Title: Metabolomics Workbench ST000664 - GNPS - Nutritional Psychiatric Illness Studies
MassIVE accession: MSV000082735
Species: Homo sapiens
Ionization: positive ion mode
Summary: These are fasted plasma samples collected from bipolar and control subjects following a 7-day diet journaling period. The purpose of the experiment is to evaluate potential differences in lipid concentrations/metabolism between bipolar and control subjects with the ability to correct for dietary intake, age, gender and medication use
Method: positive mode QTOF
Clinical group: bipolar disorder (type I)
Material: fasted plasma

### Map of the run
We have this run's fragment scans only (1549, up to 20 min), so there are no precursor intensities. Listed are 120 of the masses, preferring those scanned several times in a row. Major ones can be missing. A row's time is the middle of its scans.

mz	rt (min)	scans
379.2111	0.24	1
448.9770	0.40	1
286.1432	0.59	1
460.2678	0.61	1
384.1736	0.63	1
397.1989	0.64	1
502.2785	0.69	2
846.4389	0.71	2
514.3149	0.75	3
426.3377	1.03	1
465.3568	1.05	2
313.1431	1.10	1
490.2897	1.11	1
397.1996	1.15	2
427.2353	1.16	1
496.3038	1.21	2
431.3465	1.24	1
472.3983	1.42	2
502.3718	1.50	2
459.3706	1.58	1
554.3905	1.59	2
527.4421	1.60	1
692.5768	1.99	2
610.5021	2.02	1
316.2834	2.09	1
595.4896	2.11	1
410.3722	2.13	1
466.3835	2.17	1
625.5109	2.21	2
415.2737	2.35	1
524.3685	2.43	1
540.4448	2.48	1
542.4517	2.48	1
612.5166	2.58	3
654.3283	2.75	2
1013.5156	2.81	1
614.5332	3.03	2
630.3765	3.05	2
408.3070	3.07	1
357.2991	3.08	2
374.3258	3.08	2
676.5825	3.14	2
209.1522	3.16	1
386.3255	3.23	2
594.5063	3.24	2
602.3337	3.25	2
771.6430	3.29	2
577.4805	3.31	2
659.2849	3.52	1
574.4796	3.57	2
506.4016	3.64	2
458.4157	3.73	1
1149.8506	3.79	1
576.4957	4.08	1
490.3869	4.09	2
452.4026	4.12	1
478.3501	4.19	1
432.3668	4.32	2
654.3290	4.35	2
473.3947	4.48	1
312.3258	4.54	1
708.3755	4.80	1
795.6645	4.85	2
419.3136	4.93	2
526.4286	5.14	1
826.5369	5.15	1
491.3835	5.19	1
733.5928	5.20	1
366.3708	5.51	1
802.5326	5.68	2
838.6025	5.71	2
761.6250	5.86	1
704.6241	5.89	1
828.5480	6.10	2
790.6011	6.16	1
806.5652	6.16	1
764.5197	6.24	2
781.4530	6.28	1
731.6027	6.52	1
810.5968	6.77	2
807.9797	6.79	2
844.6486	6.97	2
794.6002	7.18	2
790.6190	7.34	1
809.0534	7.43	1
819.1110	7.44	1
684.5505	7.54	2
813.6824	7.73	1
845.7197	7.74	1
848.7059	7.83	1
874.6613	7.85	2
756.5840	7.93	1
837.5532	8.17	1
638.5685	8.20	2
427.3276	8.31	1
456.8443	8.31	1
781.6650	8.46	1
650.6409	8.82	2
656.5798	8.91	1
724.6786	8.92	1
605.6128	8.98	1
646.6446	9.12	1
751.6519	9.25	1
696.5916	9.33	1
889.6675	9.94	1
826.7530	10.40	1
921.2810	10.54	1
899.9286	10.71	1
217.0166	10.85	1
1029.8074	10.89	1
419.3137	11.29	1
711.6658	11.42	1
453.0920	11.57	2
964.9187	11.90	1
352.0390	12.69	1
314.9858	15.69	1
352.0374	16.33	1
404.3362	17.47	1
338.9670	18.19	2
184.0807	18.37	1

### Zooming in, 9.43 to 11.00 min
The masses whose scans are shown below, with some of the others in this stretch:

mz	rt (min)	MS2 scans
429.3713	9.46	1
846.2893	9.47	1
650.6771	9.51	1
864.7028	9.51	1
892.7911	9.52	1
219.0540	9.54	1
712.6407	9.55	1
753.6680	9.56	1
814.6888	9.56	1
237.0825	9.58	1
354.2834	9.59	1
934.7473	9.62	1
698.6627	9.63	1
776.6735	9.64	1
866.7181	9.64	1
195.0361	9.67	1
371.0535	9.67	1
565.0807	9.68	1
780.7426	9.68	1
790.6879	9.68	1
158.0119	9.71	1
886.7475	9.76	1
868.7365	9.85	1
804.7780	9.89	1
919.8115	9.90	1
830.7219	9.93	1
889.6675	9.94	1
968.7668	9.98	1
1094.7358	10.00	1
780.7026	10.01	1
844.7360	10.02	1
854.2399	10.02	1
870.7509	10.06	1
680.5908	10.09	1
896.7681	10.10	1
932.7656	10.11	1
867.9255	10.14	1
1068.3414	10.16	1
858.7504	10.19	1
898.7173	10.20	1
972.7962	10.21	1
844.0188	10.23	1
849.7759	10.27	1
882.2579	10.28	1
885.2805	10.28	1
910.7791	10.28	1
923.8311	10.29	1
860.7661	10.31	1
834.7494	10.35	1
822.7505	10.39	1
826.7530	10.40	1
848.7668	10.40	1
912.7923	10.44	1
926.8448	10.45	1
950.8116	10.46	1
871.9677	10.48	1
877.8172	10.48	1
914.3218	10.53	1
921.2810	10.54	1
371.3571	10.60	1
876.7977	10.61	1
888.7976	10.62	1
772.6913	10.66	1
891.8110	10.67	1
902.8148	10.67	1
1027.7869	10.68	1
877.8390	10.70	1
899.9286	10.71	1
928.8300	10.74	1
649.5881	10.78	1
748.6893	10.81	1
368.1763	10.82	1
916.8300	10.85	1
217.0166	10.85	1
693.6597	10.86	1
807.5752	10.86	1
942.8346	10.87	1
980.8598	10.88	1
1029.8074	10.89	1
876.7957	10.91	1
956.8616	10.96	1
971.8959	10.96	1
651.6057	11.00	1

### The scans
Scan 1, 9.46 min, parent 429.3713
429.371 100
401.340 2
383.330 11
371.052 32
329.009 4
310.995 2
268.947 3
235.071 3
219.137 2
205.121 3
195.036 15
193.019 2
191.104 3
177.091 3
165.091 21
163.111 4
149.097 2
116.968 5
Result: Composition C29H49O2+; not identified further. This scan alone may not settle the call.

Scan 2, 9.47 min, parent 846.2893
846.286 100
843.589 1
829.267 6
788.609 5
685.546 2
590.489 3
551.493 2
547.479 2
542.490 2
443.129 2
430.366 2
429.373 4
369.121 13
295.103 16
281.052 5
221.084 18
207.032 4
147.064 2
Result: Likely siloxane background ion.

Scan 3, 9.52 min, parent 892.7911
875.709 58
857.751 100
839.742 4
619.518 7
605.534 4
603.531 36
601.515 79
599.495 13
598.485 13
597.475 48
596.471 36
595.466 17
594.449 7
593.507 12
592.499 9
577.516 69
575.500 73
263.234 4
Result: Composition C55H106NO7+; not identified further.

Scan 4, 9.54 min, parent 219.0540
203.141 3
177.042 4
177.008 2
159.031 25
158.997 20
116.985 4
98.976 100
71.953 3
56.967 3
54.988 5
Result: Likely metal adduct ion.

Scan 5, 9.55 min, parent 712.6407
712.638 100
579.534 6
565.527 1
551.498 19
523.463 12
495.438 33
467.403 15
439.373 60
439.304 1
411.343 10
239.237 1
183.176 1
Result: TG 40:0, C43H82O6, [M+NH4]+ (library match). (triacylglycerol).
Fragment ions: 712.638 precursor; 495.438 C31H59O4+; 239.237 C16H31O+

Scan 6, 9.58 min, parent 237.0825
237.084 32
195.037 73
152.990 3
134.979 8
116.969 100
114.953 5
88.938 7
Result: Likely inorganic or metal-containing ion.

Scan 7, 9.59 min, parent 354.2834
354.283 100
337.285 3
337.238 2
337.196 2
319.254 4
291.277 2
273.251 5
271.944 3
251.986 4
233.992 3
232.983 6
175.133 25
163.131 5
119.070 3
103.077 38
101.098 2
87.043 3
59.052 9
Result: Tentative composition C17H40NO6+. This scan alone may not settle the call.

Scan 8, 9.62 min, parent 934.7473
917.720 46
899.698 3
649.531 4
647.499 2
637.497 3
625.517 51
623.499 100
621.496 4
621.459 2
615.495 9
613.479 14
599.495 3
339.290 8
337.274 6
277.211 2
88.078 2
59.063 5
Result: Likely formula C59H96O7 ([M+NH4]+, ion C59H100NO7+). Class: Glycerolipids.
Fragment ions: 917.720 C59H97O7+; 625.517 C41H69O4+; 623.499 C41H67O4+; 615.495 C39H67O5+; 613.479 C39H65O5+; 339.290 C21H39O3+; 337.274 C21H37O3+

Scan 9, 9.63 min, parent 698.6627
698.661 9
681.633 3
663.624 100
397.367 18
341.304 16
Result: Composition C43H88NO5+; not identified further. This scan alone may not settle the call.

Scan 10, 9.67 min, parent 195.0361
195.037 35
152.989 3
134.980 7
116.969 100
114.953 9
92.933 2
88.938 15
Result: Likely inorganic or metal-containing ion.

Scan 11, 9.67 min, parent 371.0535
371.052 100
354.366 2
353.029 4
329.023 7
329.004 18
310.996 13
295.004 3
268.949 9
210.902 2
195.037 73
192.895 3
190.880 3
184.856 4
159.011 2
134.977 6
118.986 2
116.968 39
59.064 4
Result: Likely metal adduct ion.

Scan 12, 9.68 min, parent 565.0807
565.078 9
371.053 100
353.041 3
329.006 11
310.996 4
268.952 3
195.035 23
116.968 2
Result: Formula candidates: C27H22N2O8PS+ 0.09.

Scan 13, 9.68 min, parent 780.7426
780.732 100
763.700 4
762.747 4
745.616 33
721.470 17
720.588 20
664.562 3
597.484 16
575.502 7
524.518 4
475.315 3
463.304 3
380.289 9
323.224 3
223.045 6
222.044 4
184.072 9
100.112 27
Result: Tentative composition C49H98NO5+.

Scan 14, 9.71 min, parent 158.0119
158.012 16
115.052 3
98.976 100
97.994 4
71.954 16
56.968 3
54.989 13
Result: Likely inorganic or metal-containing ion.

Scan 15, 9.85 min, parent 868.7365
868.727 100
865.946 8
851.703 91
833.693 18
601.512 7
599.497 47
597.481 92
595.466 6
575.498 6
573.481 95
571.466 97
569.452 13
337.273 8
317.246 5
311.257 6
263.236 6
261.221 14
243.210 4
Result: Composition C55H98NO6+; not identified further. This scan alone may not settle the call.

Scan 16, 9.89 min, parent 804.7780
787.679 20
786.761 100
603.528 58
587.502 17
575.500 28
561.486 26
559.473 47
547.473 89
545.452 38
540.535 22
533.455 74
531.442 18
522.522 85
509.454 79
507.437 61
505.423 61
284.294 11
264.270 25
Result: Tentative composition C52H102NO4+.

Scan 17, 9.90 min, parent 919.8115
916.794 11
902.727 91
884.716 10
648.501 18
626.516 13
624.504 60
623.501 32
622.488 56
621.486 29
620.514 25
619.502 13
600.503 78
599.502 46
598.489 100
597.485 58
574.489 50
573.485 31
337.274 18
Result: Tentative composition C57H108NO7+. The selected precursor is its M+1 isotope peak.

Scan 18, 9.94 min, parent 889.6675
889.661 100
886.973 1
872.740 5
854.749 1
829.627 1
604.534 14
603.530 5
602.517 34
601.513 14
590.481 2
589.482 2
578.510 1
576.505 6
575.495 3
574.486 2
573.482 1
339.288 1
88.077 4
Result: Tentative composition C55H94KO6+.
Fragment ions: 889.661 precursor; 604.534 C41H73K+•; 602.517 C41H71K+•; 601.513 C41H70K+; 589.482 C37H65O5+; 576.505 C39H69K+•; 575.495 C39H68K+

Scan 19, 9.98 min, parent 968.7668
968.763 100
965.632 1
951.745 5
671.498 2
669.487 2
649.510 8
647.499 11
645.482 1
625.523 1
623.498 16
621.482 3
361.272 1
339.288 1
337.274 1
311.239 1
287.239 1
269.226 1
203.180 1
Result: Composition C63H102NO6+; not identified further. Class: Glycerolipids.
Fragment ions: 968.763 precursor; 951.745 C63H99O6+; 669.487 C45H65O4+; 649.510 C42H67NO4+•; 647.499 C43H67O4+; 361.272 C23H37O3+; 339.288 C21H39O3+; 337.274 C21H37O3+; 311.239 C22H31O+; 269.226 C20H29+; 203.180 C15H23+

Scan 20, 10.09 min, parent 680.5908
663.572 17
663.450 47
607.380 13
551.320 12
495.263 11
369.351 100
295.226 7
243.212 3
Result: Likely formula C45H74O3 ([M+NH4]+, ion C45H78NO3+). Class: Steroids and steroid derivatives.
Fragment ions: 663.572 C45H75O3+; 369.351 C27H45+; 295.226 C18H31O3+

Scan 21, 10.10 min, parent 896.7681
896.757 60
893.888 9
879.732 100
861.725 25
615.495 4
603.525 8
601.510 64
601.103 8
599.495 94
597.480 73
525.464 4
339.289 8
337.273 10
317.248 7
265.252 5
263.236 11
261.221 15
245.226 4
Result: Composition C57H102NO6+; not identified further. Class: Glycerolipids.
Fragment ions: 615.495 C39H67O5+; 601.510 C38H67NO4+•; 599.495 C38H65NO4+•; 597.480 C38H63NO4+•; 525.464 C36H61O2+; 339.289 C21H39O3+; 337.273 C21H37O3+; 317.248 C21H33O2+; 265.252 C18H33O+; 263.236 C18H31O+; 261.221 C18H29O+; 245.226 C18H29+

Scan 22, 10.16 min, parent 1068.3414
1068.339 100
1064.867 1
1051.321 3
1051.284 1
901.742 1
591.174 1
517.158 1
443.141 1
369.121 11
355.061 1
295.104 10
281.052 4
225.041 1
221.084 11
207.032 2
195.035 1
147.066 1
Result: Likely siloxane background ion.

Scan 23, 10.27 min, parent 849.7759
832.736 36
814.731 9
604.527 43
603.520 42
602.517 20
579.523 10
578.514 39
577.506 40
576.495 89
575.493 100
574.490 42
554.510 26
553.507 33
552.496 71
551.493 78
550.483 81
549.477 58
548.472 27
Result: Tentative composition C53H102NO6+. The selected precursor is its M+1 isotope peak.

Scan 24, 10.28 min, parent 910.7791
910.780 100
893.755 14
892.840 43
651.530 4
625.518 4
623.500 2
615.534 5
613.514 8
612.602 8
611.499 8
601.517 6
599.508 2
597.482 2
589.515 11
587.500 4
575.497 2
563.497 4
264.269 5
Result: Composition C58H104NO6+; not identified further. Class: Glycerolipids.
Fragment ions: 910.780 precursor; 893.755 C58H101O6+; 651.530 C43H71O4+; 625.518 C41H69O4+; 623.500 C41H67O4+; 615.534 C40H71O4+; 611.499 C40H67O4+; 601.517 C39H69O4+; 599.508 C39H67O4+; 589.515 C38H69O4+; 587.500 C38H67O4+; 264.269 C18H34N+

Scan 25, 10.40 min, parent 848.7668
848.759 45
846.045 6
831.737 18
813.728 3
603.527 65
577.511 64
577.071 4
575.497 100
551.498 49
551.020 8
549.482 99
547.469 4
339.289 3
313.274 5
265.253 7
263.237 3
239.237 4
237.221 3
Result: Tentative composition C53H102NO6+. This ion alone may not settle the call.

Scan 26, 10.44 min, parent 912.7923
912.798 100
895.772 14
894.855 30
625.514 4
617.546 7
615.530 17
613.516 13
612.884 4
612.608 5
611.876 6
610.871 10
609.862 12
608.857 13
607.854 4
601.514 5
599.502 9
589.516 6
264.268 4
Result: Tentative composition C58H106NO6+.

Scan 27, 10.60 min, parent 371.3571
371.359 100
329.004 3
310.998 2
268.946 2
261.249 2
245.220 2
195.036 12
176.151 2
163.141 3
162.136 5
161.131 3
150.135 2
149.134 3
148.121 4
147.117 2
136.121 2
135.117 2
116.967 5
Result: Tentative composition C27H45+. The selected precursor is its M+2 isotope peak.

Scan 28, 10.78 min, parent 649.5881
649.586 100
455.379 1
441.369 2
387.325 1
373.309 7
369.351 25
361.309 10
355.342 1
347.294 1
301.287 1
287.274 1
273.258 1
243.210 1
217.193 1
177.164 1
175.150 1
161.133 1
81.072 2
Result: Formula candidates: C40H77N2O4+ 0.13.

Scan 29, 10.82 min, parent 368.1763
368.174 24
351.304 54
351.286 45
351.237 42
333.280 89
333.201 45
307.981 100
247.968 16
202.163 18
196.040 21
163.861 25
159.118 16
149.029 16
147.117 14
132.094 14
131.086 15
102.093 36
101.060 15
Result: Small ions: 159.118 C12H15+, 147.117 C11H15+, 131.086 C10H11+.

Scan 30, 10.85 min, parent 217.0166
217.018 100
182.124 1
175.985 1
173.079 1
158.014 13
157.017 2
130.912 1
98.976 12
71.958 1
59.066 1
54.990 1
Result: Likely iron adduct ion: FeC10H11NO+.

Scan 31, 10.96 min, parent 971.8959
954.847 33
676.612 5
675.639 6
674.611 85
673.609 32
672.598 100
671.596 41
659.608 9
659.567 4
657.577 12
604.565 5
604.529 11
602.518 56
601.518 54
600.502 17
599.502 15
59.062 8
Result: Composition C63H119O6+; not identified further.

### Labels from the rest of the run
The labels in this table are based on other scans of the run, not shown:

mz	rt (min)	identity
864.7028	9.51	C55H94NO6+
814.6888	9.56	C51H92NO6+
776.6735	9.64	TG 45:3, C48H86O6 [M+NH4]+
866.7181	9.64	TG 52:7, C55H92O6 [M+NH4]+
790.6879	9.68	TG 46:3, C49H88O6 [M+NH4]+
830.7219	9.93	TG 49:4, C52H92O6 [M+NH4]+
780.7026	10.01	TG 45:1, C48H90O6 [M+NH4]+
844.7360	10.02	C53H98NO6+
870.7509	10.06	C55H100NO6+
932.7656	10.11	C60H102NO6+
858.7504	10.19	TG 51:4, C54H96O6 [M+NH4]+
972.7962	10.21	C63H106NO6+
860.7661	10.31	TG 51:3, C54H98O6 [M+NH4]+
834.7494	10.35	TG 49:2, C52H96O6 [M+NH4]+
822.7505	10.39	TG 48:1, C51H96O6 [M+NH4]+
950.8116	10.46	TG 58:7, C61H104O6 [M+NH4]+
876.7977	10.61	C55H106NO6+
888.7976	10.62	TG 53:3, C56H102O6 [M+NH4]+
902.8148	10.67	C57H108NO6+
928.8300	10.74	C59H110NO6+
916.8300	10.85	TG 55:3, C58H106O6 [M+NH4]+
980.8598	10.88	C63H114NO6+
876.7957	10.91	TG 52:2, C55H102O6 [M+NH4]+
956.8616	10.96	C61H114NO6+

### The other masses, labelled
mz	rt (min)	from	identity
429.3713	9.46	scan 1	probably C29H49O2+
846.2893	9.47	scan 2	probably a siloxane background ion
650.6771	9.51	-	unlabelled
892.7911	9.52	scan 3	probably C55H106NO7+
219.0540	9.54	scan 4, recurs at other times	probably a metal adduct ion (perhaps background, or a peak's tail)
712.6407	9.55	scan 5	putatively TG 40:0, C43H82O6 [M+NH4]+
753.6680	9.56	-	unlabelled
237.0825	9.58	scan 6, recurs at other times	probably an inorganic or metal-containing ion (perhaps background, or a peak's tail)
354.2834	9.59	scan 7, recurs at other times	tentatively C17H40NO6+ (perhaps background, or a peak's tail)
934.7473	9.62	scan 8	probably C59H96O7 [M+NH4]+
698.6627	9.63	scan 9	probably C43H88NO5+
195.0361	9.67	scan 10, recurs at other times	probably an inorganic or metal-containing ion (perhaps background, or a peak's tail)
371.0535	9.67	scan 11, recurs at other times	probably a metal adduct ion (perhaps background, or a peak's tail)
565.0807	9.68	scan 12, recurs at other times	unlabelled (perhaps background, or a peak's tail)
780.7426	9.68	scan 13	tentatively C49H98NO5+
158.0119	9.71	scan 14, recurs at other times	probably an inorganic or metal-containing ion (perhaps background, or a peak's tail)
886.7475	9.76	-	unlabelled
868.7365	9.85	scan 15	probably C55H98NO6+
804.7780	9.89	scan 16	tentatively C52H102NO4+
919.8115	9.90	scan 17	perhaps an isotope peak of C57H108NO7+
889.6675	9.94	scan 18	tentatively C55H94KO6+
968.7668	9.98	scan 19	C63H102NO6+
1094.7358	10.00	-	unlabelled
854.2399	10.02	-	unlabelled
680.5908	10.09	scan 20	probably C45H74O3 [M+NH4]+
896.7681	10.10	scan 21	C57H102NO6+
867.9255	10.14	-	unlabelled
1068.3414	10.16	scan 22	probably a siloxane background ion
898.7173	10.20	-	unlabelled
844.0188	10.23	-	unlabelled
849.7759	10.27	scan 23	perhaps an isotope peak of C53H102NO6+
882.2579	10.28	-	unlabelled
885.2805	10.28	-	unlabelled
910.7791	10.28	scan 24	C58H104NO6+
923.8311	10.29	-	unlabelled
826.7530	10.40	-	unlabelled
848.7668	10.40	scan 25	tentatively C53H102NO6+
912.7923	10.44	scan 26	tentatively C58H106NO6+
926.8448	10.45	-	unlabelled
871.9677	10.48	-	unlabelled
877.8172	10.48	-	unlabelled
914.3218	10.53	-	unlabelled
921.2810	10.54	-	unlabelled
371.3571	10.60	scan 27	perhaps an isotope peak of C27H45+
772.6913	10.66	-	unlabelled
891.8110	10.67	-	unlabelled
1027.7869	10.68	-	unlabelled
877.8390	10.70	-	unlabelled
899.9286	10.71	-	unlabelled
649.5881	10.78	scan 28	unlabelled
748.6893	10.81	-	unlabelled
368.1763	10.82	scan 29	unlabelled
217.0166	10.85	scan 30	probably an iron adduct ion
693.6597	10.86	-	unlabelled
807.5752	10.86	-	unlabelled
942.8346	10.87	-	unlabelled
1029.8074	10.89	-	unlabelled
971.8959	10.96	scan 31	probably C63H119O6+
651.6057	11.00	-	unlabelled